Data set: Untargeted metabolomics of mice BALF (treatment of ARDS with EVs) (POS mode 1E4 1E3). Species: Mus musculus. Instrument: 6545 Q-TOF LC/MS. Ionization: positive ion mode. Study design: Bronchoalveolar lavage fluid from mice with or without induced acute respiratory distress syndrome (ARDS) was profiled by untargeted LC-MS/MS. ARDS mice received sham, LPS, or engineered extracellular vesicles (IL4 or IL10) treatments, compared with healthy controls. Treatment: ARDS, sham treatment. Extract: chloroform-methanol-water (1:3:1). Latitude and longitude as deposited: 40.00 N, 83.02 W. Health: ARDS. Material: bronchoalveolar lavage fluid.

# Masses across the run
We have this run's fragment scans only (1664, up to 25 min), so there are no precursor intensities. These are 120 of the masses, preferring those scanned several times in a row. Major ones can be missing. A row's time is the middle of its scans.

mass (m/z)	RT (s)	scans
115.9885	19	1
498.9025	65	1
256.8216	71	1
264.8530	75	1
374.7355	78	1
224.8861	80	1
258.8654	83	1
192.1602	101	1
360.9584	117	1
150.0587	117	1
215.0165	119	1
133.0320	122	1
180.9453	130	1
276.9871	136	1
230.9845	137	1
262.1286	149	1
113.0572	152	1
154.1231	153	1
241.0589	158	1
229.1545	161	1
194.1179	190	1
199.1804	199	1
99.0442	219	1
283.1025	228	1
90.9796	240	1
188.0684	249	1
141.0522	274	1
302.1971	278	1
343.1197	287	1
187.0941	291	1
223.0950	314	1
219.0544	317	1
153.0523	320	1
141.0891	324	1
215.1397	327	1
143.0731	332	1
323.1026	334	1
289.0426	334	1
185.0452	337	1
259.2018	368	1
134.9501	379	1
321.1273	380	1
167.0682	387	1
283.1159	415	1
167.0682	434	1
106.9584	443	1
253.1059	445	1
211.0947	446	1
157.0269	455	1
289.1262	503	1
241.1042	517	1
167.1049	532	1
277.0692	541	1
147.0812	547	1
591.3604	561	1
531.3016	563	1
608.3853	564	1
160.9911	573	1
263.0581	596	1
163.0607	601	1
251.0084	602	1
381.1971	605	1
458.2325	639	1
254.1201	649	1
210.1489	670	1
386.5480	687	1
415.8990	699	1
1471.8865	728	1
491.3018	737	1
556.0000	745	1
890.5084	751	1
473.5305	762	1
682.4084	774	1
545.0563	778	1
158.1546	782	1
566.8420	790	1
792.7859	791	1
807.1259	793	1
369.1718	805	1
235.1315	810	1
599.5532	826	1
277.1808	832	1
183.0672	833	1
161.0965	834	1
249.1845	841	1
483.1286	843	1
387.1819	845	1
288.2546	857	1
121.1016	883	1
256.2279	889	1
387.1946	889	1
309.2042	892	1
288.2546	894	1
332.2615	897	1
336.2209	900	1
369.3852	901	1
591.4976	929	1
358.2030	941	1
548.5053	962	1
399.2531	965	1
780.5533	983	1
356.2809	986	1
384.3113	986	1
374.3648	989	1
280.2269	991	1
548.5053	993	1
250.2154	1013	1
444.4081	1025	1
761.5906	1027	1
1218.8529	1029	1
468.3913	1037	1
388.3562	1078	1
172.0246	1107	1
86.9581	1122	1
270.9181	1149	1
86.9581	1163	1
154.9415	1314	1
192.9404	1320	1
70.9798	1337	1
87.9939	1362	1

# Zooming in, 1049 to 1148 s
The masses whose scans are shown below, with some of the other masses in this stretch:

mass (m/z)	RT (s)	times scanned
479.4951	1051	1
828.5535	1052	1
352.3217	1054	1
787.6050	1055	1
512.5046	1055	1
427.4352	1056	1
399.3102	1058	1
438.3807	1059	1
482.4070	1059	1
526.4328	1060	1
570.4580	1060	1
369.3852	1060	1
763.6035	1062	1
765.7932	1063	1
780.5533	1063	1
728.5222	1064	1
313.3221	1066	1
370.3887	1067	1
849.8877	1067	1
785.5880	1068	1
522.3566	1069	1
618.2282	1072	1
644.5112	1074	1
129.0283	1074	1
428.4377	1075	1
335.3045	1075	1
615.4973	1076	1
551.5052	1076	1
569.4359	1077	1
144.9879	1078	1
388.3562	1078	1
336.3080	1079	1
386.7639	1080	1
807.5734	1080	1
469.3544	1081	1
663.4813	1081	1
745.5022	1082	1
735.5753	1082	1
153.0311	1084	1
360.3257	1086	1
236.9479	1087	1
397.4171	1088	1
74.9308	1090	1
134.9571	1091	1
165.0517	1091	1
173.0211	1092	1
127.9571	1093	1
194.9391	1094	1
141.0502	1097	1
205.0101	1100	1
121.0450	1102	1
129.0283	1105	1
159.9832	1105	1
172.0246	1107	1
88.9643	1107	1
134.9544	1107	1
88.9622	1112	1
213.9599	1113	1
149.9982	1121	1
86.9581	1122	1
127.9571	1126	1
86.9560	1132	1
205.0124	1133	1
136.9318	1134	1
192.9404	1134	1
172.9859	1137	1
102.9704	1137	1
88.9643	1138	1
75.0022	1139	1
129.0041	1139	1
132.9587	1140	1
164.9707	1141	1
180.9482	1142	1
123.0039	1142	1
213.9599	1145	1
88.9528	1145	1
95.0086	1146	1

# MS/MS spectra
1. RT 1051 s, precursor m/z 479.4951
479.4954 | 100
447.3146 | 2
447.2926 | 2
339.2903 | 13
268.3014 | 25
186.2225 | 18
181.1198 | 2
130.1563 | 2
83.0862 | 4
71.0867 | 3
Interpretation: Likely formula C31H62N2O ([M+H]+, ion C31H63N2O+). This scan alone may not settle the call.
Ranked candidates for C31H62N2O [M+H]+: CCCCCCCCC=CCCCCCCCCNC(=O)NCCCCCCCCCCCC (in silico): 0.16 | not listed: 0.84
Annotated peaks: m/z 71.0867 C5H11+ | m/z 83.0862 C6H11+ | m/z 186.2225 C12H28N+ | m/z 268.3014 C18H38N+ | m/z 479.4954 precursor

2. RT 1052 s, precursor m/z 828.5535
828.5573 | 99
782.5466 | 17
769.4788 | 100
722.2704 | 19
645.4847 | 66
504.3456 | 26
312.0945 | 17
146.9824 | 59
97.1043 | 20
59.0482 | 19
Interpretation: Likely formula C46H80NO8P ([M+Na]+, ion C46H80NNaO8P+). Class: Glycerophospholipids.
Annotated peaks: m/z 59.0482 C3H7O+ | m/z 146.9824 C2H5NaO4P+ | m/z 769.4788 C43H71NaO8P+ (C3H9N lost) | m/z 782.5466 C45H78NNaO6P+ (CH2O2 lost) | m/z 828.5573 precursor

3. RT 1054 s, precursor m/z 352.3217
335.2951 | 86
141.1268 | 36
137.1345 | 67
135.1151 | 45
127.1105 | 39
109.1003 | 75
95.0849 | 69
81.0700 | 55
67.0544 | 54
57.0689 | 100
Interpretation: Best ion formula, uncertain: C22H42NO2+.
Annotated peaks: m/z 57.0689 C4H9+ | m/z 67.0544 C5H7+ | m/z 81.0700 C6H9+ | m/z 95.0849 C7H11+ | m/z 109.1003 C8H13+ | m/z 141.1268 C9H17O+ | m/z 335.2951 C22H39O2+ (NH3 lost)

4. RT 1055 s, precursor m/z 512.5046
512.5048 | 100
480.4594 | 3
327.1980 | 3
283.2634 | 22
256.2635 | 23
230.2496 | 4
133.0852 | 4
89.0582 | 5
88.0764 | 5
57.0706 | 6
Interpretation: Best ion formula, uncertain: C32H66NO3+. This scan alone may not settle the call.
Annotated peaks: m/z 57.0706 C4H9+ | m/z 88.0764 C4H10NO+ | m/z 230.2496 C14H32NO+ | m/z 256.2635 C16H34NO+ | m/z 283.2634 C18H35O2+ | m/z 512.5048 precursor

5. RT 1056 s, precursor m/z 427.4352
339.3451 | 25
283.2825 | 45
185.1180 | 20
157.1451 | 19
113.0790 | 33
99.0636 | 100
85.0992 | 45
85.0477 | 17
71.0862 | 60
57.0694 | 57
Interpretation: Unknown.

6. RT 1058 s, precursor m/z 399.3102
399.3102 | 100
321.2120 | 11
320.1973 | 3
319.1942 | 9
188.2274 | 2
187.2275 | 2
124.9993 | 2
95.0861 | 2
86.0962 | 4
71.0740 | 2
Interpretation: No confident match or formula.

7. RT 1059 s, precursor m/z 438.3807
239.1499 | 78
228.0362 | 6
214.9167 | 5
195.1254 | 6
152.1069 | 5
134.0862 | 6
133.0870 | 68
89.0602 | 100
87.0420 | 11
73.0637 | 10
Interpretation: Likely formula C23H48O6 ([M+NH4]+, ion C23H52NO6+).
Ranked candidates for C23H48O6 [M+NH4]+: 2-[2-[2-[2-(2-tridecoxyethoxy)ethoxy]ethoxy]ethoxy]ethanol, CCCCCCCCCCCCCOCCOCCOCCOCCOCCO: 0.13 | CCCCCCCCCCCC(C)OCCOCCOCCOCCOCCO (in silico): 0.08 | CCCCCCCC(CCCCC)OCCOCCOCCOCCOCCO: 0.03 | not listed: 0.76
Annotated peaks: m/z 152.1069 C9H14NO+ | m/z 239.1499 C10H23O6+

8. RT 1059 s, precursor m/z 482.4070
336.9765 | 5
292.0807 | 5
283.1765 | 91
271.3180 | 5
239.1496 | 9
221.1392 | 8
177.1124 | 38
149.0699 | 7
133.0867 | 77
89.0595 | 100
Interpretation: Likely formula C25H52O7 ([M+NH4]+, ion C25H56NO7+). Class: Organooxygen compounds.
Ranked candidates for C25H52O7 [M+NH4]+: CCCCCCCCCCCCCOCCOCCOCCOCCOCCOCCO: 0.27 | CCCCCCCCCCCC(C)OCCOCCOCCOCCOCCOCCO (in silico): 0.08 | not listed: 0.65
Annotated peaks: m/z 239.1496 C10H23O6+ | m/z 283.1765 C12H27O7+

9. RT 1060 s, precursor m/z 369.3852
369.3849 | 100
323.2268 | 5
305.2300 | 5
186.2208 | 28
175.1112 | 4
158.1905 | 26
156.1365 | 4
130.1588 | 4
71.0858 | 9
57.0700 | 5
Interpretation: Likely formula C23H48N2O ([M+H]+, ion C23H49N2O+). Class: Organic carbonic acids and derivatives.
Ranked candidates for C23H48N2O [M+H]+: 1-decyl-3-dodecylurea, CCCCCCCCCCCCNC(=O)NCCCCCCCCCC: 0.26 | 1-octyl-3-tetradecylurea, CCCCCCCCCCCCCCNC(=O)NCCCCCCCC: 0.09 | not listed: 0.65
Annotated peaks: m/z 57.0700 C4H9+ | m/z 71.0858 C5H11+ | m/z 130.1588 C8H20N+ | m/z 158.1905 C10H24N+ | m/z 186.2208 C12H28N+ | m/z 369.3849 precursor

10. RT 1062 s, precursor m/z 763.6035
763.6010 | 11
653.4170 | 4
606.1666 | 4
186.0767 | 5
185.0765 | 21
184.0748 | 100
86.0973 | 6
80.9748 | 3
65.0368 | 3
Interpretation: Best ion formula, uncertain: C41H84N2O8P+.
Annotated peaks: m/z 86.0973 C5H12N+ | m/z 186.0767 C8H12NO4+ | m/z 763.6010 precursor

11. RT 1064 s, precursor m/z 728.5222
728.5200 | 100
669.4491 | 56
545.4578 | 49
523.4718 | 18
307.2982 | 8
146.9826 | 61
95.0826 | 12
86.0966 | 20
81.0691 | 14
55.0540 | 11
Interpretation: Likely formula C38H76NO8P ([M+Na]+, ion C38H76NNaO8P+).
Annotated peaks: m/z 55.0540 C4H7+ | m/z 81.0691 C6H9+ | m/z 86.0966 C5H12N+ | m/z 146.9826 C2H5NaO4P+ | m/z 669.4491 C35H67NaO8P+ (C3H9N lost) | m/z 728.5200 precursor

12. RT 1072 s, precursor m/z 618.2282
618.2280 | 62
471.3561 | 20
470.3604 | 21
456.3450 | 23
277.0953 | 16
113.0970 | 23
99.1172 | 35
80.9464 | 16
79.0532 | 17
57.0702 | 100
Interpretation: No confident match or formula.

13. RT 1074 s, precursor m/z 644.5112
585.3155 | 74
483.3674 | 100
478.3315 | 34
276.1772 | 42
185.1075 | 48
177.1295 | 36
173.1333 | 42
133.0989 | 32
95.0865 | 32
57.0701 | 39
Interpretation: The ion is C36H70NO8+. This scan alone may not settle the call.

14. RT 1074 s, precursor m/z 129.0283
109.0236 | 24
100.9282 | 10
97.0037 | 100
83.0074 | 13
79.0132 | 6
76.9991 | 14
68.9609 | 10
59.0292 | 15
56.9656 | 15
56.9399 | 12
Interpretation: Reads as inorganic or metal-containing ion. This scan alone may not settle the call.

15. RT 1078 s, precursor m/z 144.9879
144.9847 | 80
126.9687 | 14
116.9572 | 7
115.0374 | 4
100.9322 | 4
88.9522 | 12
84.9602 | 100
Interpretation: Reads as inorganic or metal-containing ion.

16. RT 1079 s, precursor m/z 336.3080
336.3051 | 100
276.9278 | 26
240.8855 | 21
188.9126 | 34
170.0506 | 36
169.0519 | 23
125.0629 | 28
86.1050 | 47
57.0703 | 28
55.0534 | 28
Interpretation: No annotation.

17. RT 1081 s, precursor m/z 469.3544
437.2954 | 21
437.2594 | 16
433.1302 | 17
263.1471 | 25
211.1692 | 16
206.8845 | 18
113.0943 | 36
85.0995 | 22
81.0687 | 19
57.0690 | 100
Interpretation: Best ion formula, uncertain: C27H49O6+.

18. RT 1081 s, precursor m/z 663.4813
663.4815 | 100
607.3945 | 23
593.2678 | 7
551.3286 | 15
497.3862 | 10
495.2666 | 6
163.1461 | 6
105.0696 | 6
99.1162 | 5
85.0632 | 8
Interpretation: Not annotated.

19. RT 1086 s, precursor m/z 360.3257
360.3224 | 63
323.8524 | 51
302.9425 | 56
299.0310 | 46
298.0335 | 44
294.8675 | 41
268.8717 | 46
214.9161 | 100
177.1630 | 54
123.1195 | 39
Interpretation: Best ion formula, uncertain: C22H43NNaO+. Another ion of the same compound would help confirm this. Some main peaks are unassigned, so the spectrum may be mixed.

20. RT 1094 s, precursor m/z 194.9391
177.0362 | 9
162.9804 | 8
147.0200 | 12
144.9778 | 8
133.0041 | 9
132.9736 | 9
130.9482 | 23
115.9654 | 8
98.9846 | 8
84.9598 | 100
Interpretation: Best ion formula, uncertain: C5HClN2NaOS+.

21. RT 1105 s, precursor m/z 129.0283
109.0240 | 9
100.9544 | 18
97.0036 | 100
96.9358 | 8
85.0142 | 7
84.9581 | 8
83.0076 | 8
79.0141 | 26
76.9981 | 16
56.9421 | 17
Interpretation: Reads as inorganic or metal-containing ion. This scan alone may not settle the call.

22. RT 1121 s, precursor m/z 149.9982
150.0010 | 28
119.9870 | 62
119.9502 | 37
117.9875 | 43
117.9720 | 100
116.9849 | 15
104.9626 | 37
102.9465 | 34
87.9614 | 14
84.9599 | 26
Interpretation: Reads as inorganic or metal-containing ion.

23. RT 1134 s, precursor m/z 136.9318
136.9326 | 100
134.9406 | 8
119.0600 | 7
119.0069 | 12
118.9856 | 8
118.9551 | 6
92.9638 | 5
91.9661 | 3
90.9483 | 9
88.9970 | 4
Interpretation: Reads as inorganic or metal-containing ion. This scan alone may not settle the call.

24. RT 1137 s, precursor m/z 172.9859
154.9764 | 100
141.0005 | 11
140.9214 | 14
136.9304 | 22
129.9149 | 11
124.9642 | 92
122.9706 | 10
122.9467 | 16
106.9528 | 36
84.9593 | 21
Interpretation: Reads as inorganic or metal-containing ion.

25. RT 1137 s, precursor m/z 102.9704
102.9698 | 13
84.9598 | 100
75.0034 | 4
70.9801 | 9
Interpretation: Reads as inorganic or metal-containing ion.

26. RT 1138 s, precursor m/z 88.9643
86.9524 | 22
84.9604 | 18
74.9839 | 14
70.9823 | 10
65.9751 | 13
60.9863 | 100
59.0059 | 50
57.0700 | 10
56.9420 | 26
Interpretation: Reads as inorganic or metal-containing ion. This scan alone may not settle the call.

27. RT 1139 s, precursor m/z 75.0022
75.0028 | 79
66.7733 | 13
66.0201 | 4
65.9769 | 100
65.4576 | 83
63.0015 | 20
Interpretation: Reads as inorganic or metal-containing ion. This scan alone may not settle the call.

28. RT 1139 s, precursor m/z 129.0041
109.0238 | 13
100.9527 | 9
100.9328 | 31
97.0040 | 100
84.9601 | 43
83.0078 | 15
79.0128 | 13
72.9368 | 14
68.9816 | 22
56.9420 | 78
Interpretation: Reads as inorganic or metal-containing ion.

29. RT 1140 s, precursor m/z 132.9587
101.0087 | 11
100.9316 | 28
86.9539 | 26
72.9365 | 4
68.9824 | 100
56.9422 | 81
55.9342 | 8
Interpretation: Reads as inorganic or metal-containing ion.

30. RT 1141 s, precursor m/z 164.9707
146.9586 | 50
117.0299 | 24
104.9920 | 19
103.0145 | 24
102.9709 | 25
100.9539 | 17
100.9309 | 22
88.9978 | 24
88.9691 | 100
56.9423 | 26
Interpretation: Reads as inorganic or metal-containing ion. This scan alone may not settle the call.

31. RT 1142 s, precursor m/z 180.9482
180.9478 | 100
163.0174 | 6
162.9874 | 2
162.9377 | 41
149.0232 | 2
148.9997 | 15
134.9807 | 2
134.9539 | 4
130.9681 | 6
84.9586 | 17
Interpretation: Reads as inorganic or metal-containing ion. This scan alone may not settle the call.

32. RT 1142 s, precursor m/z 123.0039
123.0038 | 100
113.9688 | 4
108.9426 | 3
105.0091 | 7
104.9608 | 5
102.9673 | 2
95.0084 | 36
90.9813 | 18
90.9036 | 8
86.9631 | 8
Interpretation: Reads as inorganic or metal-containing ion.

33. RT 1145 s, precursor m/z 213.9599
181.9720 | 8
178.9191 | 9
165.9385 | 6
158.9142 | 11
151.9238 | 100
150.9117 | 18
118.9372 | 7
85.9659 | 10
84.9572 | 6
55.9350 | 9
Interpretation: Reads as inorganic or metal-containing ion.

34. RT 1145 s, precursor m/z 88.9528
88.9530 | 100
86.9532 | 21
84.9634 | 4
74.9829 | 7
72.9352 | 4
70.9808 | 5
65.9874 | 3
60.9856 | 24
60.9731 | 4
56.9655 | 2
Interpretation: Reads as inorganic or metal-containing ion.

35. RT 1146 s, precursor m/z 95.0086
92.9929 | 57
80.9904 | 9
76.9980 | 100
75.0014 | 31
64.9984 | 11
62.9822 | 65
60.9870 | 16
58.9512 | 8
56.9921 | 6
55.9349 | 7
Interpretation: Losses from the precursor: H2O to 76.9980, HF to 75.0014, CH2O to 64.9984, CH4O to 62.9822.

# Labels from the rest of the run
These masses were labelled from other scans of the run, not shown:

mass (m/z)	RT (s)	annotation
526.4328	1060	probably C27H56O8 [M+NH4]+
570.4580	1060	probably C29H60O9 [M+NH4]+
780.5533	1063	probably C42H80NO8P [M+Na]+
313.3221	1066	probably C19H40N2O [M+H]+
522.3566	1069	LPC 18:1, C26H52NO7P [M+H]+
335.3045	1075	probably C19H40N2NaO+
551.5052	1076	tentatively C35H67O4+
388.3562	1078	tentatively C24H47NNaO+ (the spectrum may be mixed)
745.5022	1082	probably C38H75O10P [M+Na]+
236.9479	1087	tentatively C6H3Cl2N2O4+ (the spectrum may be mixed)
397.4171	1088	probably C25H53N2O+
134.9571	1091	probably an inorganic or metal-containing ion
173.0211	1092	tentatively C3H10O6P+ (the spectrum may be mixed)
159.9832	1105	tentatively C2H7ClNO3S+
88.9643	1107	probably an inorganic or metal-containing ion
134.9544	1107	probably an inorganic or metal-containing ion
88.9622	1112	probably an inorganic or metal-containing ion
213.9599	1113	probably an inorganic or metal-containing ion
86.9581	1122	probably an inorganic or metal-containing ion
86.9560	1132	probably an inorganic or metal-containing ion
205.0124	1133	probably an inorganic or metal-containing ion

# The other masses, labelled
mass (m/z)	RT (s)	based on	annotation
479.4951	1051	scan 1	probably C31H62N2O [M+H]+
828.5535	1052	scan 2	probably C46H80NO8P [M+Na]+
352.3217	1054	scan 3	tentatively C22H42NO2+
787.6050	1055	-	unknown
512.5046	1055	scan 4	tentatively C32H66NO3+
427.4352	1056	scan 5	unknown
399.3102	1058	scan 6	unknown
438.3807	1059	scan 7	probably C23H48O6 [M+NH4]+
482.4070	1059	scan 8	probably C25H52O7 [M+NH4]+
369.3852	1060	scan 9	probably C23H48N2O [M+H]+
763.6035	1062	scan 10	tentatively C41H84N2O8P+
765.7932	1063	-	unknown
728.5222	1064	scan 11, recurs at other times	probably C38H76NO8P [M+Na]+ (perhaps background, or a peak's tail)
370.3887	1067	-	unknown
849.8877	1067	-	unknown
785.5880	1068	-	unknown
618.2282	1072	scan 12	unknown
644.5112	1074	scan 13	probably C36H70NO8+
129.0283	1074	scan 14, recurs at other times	probably an inorganic or metal-containing ion (perhaps background, or a peak's tail)
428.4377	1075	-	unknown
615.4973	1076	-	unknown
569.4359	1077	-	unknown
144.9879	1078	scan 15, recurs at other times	probably an inorganic or metal-containing ion (perhaps background, or a peak's tail)
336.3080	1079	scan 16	unknown
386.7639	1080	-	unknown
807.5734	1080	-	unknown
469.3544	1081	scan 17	tentatively C27H49O6+
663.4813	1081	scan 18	unknown
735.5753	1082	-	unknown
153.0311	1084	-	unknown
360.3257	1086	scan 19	tentatively C22H43NNaO+ (the spectrum may be mixed)
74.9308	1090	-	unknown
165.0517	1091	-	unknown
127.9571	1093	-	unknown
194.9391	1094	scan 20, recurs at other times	tentatively C5HClN2NaOS+ (perhaps background, or a peak's tail)
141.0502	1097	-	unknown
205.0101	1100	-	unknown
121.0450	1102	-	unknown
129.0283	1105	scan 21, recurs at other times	probably an inorganic or metal-containing ion (perhaps background, or a peak's tail)
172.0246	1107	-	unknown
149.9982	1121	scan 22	probably an inorganic or metal-containing ion
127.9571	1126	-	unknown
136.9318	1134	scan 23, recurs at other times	probably an inorganic or metal-containing ion (perhaps background, or a peak's tail)
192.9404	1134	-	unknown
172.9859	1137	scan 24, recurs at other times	probably an inorganic or metal-containing ion (perhaps background, or a peak's tail)
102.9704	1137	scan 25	probably an inorganic or metal-containing ion
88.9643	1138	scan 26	probably an inorganic or metal-containing ion
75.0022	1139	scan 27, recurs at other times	probably an inorganic or metal-containing ion (perhaps background, or a peak's tail)
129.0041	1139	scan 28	probably an inorganic or metal-containing ion
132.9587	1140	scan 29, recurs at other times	probably an inorganic or metal-containing ion (perhaps background, or a peak's tail)
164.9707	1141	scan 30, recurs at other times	probably an inorganic or metal-containing ion (perhaps background, or a peak's tail)
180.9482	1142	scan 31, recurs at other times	probably an inorganic or metal-containing ion (perhaps background, or a peak's tail)
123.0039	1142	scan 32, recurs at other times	probably an inorganic or metal-containing ion (perhaps background, or a peak's tail)
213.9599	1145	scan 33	probably an inorganic or metal-containing ion
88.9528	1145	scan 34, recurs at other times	probably an inorganic or metal-containing ion (perhaps background, or a peak's tail)
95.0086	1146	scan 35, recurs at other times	unknown (perhaps background, or a peak's tail)